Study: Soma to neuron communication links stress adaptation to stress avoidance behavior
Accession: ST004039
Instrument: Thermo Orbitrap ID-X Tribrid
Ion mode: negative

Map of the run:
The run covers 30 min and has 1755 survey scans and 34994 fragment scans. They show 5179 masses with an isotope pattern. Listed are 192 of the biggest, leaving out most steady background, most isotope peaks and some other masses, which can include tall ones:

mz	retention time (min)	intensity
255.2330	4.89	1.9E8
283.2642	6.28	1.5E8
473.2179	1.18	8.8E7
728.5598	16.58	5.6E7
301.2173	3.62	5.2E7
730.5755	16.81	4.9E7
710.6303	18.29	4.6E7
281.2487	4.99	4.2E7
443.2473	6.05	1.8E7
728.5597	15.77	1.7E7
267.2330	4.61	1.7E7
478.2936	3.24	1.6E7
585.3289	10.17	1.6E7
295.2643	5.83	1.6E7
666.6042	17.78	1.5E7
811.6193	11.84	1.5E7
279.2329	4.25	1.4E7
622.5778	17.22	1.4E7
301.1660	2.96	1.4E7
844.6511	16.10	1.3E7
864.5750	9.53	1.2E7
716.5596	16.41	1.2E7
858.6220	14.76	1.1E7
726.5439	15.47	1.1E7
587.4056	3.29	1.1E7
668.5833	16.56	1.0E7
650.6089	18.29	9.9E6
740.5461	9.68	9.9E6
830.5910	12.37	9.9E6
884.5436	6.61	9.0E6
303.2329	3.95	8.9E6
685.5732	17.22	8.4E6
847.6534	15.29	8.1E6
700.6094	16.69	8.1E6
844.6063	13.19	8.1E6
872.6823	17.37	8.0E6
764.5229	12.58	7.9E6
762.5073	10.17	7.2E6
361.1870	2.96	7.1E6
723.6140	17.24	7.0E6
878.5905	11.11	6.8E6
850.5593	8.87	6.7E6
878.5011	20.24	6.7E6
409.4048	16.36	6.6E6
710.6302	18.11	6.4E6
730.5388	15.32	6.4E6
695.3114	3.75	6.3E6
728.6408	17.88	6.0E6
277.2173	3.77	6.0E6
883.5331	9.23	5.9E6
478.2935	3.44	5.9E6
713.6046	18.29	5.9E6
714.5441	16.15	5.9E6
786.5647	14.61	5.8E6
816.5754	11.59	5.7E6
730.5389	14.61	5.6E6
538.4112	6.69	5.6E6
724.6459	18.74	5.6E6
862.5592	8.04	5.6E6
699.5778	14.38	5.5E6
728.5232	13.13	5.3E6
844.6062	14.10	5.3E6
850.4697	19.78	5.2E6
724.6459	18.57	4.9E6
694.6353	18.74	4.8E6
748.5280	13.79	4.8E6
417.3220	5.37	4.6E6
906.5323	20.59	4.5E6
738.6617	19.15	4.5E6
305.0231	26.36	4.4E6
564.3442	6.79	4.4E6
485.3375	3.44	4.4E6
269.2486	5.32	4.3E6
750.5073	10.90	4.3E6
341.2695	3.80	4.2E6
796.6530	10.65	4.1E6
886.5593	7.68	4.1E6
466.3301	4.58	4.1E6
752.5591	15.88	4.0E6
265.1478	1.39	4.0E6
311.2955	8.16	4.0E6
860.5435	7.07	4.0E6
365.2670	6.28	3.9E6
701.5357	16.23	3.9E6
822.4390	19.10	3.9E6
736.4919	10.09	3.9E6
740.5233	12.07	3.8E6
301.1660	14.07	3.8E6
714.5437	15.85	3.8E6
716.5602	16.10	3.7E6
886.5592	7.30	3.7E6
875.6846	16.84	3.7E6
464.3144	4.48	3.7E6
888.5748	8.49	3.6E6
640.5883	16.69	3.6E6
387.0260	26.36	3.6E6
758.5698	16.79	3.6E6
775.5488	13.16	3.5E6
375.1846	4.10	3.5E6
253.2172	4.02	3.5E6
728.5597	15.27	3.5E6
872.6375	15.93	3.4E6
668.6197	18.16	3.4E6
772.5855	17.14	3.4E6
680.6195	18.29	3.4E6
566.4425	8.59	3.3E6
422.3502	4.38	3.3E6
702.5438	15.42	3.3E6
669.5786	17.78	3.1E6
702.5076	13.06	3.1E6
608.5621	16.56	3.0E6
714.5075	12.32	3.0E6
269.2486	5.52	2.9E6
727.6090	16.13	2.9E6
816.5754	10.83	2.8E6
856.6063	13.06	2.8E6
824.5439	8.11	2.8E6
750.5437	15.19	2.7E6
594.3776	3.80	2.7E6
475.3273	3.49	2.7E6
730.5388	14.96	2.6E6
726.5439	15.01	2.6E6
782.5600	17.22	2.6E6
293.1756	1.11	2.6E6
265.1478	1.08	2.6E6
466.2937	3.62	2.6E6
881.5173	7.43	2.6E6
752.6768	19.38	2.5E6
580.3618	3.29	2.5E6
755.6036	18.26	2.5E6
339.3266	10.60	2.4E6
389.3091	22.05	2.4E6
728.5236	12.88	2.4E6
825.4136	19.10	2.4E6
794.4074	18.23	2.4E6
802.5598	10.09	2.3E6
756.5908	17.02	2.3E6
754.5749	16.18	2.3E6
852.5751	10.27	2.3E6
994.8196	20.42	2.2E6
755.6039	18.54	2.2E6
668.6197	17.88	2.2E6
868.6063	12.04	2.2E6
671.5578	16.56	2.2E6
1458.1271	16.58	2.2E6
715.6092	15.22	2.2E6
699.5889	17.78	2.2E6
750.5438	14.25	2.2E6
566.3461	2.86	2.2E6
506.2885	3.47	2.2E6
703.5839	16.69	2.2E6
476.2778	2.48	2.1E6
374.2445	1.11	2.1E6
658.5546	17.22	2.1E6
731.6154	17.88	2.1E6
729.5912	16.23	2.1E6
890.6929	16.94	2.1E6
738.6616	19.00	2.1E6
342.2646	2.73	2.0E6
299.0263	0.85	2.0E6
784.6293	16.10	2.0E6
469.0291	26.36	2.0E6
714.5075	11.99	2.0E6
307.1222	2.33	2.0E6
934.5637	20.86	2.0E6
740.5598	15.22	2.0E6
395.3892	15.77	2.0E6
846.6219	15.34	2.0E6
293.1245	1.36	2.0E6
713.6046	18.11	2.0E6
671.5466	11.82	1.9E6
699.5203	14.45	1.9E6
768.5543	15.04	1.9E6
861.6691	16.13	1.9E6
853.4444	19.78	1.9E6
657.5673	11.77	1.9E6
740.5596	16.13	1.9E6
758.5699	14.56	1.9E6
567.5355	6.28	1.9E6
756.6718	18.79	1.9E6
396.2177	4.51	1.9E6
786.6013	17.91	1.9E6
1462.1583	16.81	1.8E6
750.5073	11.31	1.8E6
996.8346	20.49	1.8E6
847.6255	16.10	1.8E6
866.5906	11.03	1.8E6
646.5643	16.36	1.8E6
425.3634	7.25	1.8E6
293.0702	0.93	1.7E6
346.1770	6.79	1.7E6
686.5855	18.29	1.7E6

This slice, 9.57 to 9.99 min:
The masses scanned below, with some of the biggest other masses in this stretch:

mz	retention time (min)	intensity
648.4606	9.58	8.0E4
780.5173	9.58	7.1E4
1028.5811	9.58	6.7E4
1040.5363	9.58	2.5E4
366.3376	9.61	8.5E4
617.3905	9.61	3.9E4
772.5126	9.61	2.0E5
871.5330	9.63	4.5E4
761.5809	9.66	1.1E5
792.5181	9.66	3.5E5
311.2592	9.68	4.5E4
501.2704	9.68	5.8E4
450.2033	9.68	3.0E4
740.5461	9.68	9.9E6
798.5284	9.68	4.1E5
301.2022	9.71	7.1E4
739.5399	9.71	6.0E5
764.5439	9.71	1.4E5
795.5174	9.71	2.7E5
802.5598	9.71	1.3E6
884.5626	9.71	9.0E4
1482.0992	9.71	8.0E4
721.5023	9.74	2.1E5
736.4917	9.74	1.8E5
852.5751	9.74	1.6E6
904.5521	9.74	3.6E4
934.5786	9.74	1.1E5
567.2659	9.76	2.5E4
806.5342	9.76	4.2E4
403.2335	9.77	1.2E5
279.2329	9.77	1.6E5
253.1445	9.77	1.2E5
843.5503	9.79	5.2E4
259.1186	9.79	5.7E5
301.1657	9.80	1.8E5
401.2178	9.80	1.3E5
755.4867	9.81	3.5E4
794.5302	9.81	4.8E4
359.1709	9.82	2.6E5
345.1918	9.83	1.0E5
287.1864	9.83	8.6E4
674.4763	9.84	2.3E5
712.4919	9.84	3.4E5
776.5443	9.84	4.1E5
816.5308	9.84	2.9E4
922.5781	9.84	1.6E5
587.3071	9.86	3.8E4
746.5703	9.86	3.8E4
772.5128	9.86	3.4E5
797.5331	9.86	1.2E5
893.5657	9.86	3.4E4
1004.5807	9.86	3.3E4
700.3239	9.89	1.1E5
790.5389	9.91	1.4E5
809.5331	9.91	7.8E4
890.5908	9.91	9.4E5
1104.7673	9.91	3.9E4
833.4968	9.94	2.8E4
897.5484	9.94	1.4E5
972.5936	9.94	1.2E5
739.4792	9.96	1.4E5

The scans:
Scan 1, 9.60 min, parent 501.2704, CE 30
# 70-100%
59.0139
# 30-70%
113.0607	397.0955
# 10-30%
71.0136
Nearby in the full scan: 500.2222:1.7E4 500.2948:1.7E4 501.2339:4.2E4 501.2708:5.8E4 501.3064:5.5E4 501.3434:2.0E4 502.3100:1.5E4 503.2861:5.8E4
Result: Best ion formula, uncertain: C25H41O10-. This ion alone may not settle the call. The spectrum may be mixed.
Peak formulas, by exact mass:
  m/z 59.0139 C2H3O2-
  m/z 71.0136 C3H3O2-
  m/z 113.0607 C6H9O2-

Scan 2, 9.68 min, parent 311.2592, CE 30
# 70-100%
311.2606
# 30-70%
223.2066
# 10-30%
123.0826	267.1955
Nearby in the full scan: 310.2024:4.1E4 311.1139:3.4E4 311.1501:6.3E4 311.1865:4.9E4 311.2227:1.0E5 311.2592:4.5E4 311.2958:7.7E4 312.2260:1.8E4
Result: Composition C19H35O3-; not identified further. The spectrum may be mixed.

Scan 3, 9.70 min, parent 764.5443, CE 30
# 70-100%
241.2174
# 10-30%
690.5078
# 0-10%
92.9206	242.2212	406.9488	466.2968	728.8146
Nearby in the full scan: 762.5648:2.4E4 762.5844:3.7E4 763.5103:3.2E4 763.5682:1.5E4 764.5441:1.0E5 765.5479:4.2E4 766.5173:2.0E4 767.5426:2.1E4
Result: Fragments are those of a phosphatidylcholine. Mass fits PC 15:0_15:0, C38H76NO8P, as [M+CH3COO]-. Branching and the place of the chain on the backbone are not determined.
Peak formulas, by exact mass:
  m/z 241.2174 C15H29O2-
  m/z 690.5078 C37H73NO8P- (loss of C3H6O2)

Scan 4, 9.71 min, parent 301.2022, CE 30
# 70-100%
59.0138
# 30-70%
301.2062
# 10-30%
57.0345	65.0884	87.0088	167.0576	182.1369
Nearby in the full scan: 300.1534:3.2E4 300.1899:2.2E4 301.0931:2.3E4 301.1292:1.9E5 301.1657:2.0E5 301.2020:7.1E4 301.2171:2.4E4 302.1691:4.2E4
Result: Composition C16H29O5-; not identified further.
Peak formulas, by exact mass:
  m/z 57.0345 C3H5O-
  m/z 59.0138 C2H3O2-
  m/z 87.0088 C3H3O3-

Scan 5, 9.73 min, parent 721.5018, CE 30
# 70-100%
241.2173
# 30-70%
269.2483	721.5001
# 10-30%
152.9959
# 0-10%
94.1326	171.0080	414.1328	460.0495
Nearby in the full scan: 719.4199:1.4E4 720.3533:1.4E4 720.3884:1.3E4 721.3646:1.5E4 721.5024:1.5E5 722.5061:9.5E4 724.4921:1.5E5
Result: Fragments are those of a phosphatidylglycerol (or its isomer BMP). Mass fits PG 15:0_17:0, C38H75O10P, as [M-H]-. The spectrum gives chain length, not branching or attachment site.
Peak formulas, by exact mass:
  m/z 152.9959 C3H6O5P-
  m/z 241.2173 C15H29O2-
  m/z 269.2483 C17H33O2-
  m/z 721.5001 C38H74O10P- (precursor)

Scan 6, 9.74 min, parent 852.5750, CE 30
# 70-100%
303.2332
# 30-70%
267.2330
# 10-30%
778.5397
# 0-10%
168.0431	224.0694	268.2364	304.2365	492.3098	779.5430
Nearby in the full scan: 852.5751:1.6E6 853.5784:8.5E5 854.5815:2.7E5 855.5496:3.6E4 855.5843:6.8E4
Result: Lipid: PC 17:1_20:4 (C45H80NO8P, [M+CH3COO]-). Double-bond positions are not determined.
Peak formulas, by exact mass:
  m/z 267.2330 C17H31O2-
  m/z 303.2332 C20H31O2-
  m/z 492.3098 C24H47NO7P-
  m/z 778.5397 C44H77NO8P- (loss of C3H6O2)

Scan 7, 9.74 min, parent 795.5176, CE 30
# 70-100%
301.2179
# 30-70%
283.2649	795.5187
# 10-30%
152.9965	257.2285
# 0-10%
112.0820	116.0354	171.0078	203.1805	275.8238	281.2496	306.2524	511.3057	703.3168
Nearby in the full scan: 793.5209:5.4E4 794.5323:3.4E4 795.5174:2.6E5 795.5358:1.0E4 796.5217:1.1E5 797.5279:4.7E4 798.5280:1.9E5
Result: PG 18:0_20:5, C44H77O10P, [M-H]-; phosphatidylglycerol (or its isomer BMP) by its class-specific fragments.
Peak formulas, by exact mass:
  m/z 152.9965 C3H6O5P-
  m/z 203.1805 C15H23-
  m/z 257.2285 C19H29-
  m/z 281.2496 C18H33O2-
  m/z 283.2649 C18H35O2-
  m/z 301.2179 C20H29O2-
  m/z 511.3057 C24H48O9P-
  m/z 795.5187 C44H76O10P- (precursor)

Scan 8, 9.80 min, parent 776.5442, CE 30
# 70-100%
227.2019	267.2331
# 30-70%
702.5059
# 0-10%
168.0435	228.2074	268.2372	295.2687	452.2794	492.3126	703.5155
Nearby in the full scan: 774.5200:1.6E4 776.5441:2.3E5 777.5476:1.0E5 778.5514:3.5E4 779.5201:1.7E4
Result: Lipid: PC 14:0_17:1 (C39H76NO8P, [M+CH3COO]-). Double-bond positions are not determined.
Peak formulas, by exact mass:
  m/z 227.2019 C14H27O2-
  m/z 267.2331 C17H31O2-
  m/z 452.2794 C21H43NO7P-

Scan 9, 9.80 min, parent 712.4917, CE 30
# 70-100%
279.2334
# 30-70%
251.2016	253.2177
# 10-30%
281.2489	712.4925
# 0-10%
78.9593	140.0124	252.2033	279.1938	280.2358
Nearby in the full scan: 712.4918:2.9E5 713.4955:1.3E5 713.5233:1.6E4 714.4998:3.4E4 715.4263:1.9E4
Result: Lipid: PE 16:1_18:2 (C39H72NO8P, [M-H]-). Double-bond positions are not determined.
Peak formulas, by exact mass:
  m/z 140.0124 C2H7NO4P-
  m/z 251.2016 C16H27O2-
  m/z 253.2177 C16H29O2-
  m/z 279.2334 C18H31O2-
  m/z 281.2489 C18H33O2-
  m/z 712.4925 C39H71NO8P- (precursor)

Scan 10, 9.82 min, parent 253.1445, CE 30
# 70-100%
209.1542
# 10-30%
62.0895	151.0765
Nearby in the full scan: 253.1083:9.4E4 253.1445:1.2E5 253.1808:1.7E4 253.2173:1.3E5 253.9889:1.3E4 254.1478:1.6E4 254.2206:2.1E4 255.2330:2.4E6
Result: Composition C14H21O4-; not identified further.
Peak formulas, by exact mass:
  m/z 151.0765 C9H11O2-
  m/z 209.1542 C13H21O2- (loss of CO2)
Ranked candidates for C14H22O4 [M-H]-:
  14% C=C1C(=O)OC(CCCCCCCC)C1C(=O)O
  86% not listed

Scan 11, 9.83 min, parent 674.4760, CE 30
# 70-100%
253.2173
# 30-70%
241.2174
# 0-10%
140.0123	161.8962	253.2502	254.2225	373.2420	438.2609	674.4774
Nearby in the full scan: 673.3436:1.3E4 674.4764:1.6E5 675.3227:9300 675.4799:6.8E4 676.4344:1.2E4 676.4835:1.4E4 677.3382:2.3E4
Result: PE 15:0_16:1, C36H70NO8P, [M-H]-; phosphatidylethanolamine by its class-specific fragments. Double-bond positions are not determined.
Peak formulas, by exact mass:
  m/z 241.2174 C15H29O2-
  m/z 253.2173 C16H29O2-
  m/z 674.4774 C36H69NO8P- (precursor)

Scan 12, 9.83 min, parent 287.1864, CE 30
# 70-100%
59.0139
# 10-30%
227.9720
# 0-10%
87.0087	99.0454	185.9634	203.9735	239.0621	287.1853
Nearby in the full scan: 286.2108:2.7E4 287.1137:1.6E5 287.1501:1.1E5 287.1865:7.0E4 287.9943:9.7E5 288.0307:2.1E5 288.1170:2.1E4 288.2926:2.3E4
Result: Composition C15H27O5-; not identified further. This ion alone may not settle the call.
Peak formulas, by exact mass:
  m/z 59.0139 C2H3O2-
  m/z 87.0087 C3H3O3-
  m/z 99.0454 C5H7O2-
  m/z 287.1853 C15H27O5- (precursor)

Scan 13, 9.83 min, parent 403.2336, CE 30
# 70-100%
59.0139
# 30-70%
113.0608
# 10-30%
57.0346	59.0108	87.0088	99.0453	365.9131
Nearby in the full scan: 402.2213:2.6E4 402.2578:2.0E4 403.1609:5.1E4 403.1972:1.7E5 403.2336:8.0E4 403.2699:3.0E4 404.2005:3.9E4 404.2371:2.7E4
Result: Composition C20H35O8-; not identified further.
Peak formulas, by exact mass:
  m/z 57.0346 C3H5O-
  m/z 59.0139 C2H3O2-
  m/z 87.0088 C3H3O3-
  m/z 99.0453 C5H7O2-
  m/z 113.0608 C6H9O2-

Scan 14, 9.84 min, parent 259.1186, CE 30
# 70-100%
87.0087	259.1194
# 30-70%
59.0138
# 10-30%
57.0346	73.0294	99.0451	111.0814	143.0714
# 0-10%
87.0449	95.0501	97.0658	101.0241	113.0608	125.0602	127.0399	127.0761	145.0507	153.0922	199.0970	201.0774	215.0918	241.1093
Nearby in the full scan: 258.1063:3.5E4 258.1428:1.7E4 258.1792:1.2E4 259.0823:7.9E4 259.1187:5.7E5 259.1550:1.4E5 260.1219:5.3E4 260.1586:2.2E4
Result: Composition C12H19O6-; not identified further.
Peak formulas, by exact mass:
  m/z 57.0346 C3H5O-
  m/z 59.0138 C2H3O2-
  m/z 73.0294 C3H5O2-
  m/z 87.0087 C3H3O3-
  m/z 87.0449 C4H7O2-
  m/z 95.0501 C6H7O-
  m/z 97.0658 C6H9O-
  m/z 99.0451 C5H7O2-
  m/z 101.0241 C4H5O3-
  m/z 111.0814 C7H11O-
  m/z 113.0608 C6H9O2-
  m/z 125.0602 C7H9O2-
  m/z 127.0399 C6H7O3-
  m/z 127.0761 C7H11O2-
  m/z 143.0714 C7H11O3-
  m/z 145.0507 C6H9O4-
  m/z 153.0922 C9H13O2-
  m/z 199.0970 C10H15O4- (loss of C2H4O2)
  m/z 201.0774 C9H13O5- (loss of C3H6O)
  m/z 215.0918 C10H15O5- (loss of C2H4O)
  m/z 259.1194 C12H19O6- (precursor)

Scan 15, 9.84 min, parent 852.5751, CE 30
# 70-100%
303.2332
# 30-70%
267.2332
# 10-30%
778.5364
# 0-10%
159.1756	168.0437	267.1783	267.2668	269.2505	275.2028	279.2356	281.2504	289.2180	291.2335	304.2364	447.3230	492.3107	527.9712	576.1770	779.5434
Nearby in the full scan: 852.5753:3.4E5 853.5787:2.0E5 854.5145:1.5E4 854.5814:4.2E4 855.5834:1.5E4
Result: [M+CH3COO]- of PC 17:1_20:4, C45H80NO8P (rule-based lipid annotation). Double-bond positions are not determined.
Peak formulas, by exact mass:
  m/z 168.0437 C4H11NO4P-
  m/z 267.2332 C17H31O2-
  m/z 303.2332 C20H31O2-
  m/z 492.3107 C24H47NO7P-

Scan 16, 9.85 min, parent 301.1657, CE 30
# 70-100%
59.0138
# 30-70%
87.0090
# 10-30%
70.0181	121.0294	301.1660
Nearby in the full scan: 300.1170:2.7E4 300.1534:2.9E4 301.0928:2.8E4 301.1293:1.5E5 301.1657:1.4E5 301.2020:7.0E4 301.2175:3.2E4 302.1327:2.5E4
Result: Composition C15H25O6-; not identified further.
Peak formulas, by exact mass:
  m/z 59.0138 C2H3O2-
  m/z 87.0090 C3H3O3-
  m/z 121.0294 C7H5O2-
  m/z 301.1660 C15H25O6- (precursor)

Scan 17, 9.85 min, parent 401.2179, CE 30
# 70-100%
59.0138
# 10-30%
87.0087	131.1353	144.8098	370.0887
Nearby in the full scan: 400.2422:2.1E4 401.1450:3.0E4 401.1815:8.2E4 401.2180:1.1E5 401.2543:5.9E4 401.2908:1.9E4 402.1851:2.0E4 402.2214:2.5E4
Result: Composition C20H33O8-; not identified further.
Peak formulas, by exact mass:
  m/z 59.0138 C2H3O2-
  m/z 87.0087 C3H3O3-

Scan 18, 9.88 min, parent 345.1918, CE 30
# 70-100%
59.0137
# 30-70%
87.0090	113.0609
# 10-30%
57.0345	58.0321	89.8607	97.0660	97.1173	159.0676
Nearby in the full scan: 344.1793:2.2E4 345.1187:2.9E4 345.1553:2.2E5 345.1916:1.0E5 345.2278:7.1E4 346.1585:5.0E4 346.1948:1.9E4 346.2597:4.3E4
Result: Composition C17H29O7-; not identified further.
Peak formulas, by exact mass:
  m/z 57.0345 C3H5O-
  m/z 59.0137 C2H3O2-
  m/z 87.0090 C3H3O3-
  m/z 97.0660 C6H9O-
  m/z 113.0609 C6H9O2-

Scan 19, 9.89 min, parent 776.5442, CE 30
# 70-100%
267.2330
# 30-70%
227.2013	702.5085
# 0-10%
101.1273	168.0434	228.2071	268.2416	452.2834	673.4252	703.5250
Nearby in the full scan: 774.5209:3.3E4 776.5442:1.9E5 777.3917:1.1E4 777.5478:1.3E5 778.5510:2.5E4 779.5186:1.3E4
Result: The fragments point to phosphatidylcholine: PC 14:0_17:1, C39H76NO8P, [M+CH3COO]-. Chain lengths come from the fragments; sn-positions and double-bond positions are open.
Peak formulas, by exact mass:
  m/z 168.0434 C4H11NO4P-
  m/z 227.2013 C14H27O2-
  m/z 267.2330 C17H31O2-
  m/z 702.5085 C38H73NO8P- (loss of C3H6O2)

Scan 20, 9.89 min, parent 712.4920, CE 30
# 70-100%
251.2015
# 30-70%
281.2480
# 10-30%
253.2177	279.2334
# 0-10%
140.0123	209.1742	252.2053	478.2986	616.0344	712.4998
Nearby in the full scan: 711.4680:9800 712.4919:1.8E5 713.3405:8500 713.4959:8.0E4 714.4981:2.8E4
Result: Level 3: PE 16:2_18:1 | C39H72NO8P | [M-H]-.
Peak formulas, by exact mass:
  m/z 140.0123 C2H7NO4P-
  m/z 251.2015 C16H27O2-
  m/z 253.2177 C16H29O2-
  m/z 279.2334 C18H31O2-
  m/z 281.2480 C18H33O2-
  m/z 712.4998 C39H71NO8P- (precursor)

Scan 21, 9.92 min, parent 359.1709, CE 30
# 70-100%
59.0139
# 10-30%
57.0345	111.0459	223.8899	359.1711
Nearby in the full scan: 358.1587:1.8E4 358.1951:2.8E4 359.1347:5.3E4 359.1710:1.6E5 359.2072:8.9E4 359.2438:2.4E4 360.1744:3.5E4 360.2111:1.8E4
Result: Composition C17H27O8-; not identified further.
Peak formulas, by exact mass:
  m/z 57.0345 C3H5O-
  m/z 59.0139 C2H3O2-
  m/z 111.0459 C6H7O2-
  m/z 359.1711 C17H27O8- (precursor)

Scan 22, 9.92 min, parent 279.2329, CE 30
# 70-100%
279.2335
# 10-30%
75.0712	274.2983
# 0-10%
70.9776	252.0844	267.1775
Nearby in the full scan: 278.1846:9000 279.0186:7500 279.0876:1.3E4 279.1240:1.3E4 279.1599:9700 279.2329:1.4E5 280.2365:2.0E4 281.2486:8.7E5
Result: Best ion formula, uncertain: C18H31O2-. A better scan would help confirm this.

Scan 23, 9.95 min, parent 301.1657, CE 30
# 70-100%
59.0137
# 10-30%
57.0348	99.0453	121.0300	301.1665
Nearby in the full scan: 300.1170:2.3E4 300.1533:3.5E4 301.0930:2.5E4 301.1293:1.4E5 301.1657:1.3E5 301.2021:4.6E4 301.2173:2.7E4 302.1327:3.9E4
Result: Composition C15H25O6-; not identified further.
Peak formulas, by exact mass:
  m/z 57.0348 C3H5O-
  m/z 59.0137 C2H3O2-
  m/z 99.0453 C5H7O2-
  m/z 121.0300 C7H5O2-
  m/z 301.1665 C15H25O6- (precursor)

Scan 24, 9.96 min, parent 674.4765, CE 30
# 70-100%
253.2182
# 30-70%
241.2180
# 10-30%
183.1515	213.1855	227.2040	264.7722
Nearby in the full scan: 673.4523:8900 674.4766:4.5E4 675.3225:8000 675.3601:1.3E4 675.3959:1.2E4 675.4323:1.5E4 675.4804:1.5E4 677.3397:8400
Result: Likely formula C36H70NO8P ([M-H]-, ion C36H69NO8P-). Likely class: Glycerophospholipids.
Peak formulas, by exact mass:
  m/z 213.1855 C13H25O2-
  m/z 241.2180 C15H29O2-
  m/z 253.2182 C16H29O2-

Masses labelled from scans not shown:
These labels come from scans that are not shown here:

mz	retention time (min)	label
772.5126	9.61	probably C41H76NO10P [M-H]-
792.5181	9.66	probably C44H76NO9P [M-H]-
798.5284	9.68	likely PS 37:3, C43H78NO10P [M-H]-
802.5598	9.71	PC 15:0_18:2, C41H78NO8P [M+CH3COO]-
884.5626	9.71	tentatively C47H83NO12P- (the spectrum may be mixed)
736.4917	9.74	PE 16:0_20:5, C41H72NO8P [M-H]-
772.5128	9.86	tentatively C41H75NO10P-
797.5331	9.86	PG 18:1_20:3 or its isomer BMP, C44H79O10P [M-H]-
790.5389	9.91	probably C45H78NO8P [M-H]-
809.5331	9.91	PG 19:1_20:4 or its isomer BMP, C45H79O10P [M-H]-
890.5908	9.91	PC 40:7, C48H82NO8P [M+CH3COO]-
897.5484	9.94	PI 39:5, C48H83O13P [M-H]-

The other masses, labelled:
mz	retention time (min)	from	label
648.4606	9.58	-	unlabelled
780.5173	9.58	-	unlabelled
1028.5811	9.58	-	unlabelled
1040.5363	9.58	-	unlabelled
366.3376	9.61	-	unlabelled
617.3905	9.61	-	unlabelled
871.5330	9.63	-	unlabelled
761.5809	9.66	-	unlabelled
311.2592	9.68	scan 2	probably C19H35O3- (the spectrum may be mixed)
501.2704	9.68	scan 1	tentatively C25H41O10- (the spectrum may be mixed)
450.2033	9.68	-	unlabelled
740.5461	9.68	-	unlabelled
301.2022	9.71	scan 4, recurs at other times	C16H29O5- (perhaps background, or a peak's tail)
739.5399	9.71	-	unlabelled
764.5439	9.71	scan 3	PC 15:0_15:0, C38H76NO8P [M+CH3COO]-
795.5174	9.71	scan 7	PG 18:0_20:5 or its isomer BMP, C44H77O10P [M-H]-
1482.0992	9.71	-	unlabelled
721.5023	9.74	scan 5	PG 15:0_17:0 or its isomer BMP, C38H75O10P [M-H]-
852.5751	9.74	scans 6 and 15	PC 17:1_20:4, C45H80NO8P [M+CH3COO]-
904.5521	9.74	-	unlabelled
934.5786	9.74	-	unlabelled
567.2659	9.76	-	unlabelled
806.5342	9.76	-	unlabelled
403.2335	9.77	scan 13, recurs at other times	C20H35O8- (perhaps background, or a peak's tail)
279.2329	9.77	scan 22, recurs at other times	tentatively C18H31O2- (perhaps background, or a peak's tail)
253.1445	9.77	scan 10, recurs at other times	C14H21O4- (perhaps background, or a peak's tail)
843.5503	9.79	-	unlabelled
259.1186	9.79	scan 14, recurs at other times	C12H19O6- (perhaps background, or a peak's tail)
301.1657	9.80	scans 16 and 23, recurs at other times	C15H25O6- (perhaps background, or a peak's tail)
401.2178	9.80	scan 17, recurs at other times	C20H33O8- (perhaps background, or a peak's tail)
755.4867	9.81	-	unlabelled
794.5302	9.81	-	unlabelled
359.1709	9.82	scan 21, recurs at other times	C17H27O8- (perhaps background, or a peak's tail)
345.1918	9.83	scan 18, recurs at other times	C17H29O7- (perhaps background, or a peak's tail)
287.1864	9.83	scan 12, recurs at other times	probably C15H27O5- (perhaps background, or a peak's tail)
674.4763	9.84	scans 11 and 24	PE 15:0_16:1, C36H70NO8P [M-H]-
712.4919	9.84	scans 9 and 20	PE 16:1_18:2, C39H72NO8P [M-H]-
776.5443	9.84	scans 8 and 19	PC 14:0_17:1, C39H76NO8P [M+CH3COO]-
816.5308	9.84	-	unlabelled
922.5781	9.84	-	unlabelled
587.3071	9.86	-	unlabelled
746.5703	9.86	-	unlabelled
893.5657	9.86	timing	probably [M+NO3]- of the molecule that gives 890.5908 (PC 40:7)
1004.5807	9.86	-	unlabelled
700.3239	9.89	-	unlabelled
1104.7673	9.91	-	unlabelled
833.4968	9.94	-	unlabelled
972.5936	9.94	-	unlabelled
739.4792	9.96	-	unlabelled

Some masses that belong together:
- At 9.91 min, 2 masses probably come from one molecule, PC 40:7 (C48H82NO8P): 890.5908 [M+CH3COO]- and 893.5657 [M+NO3]-.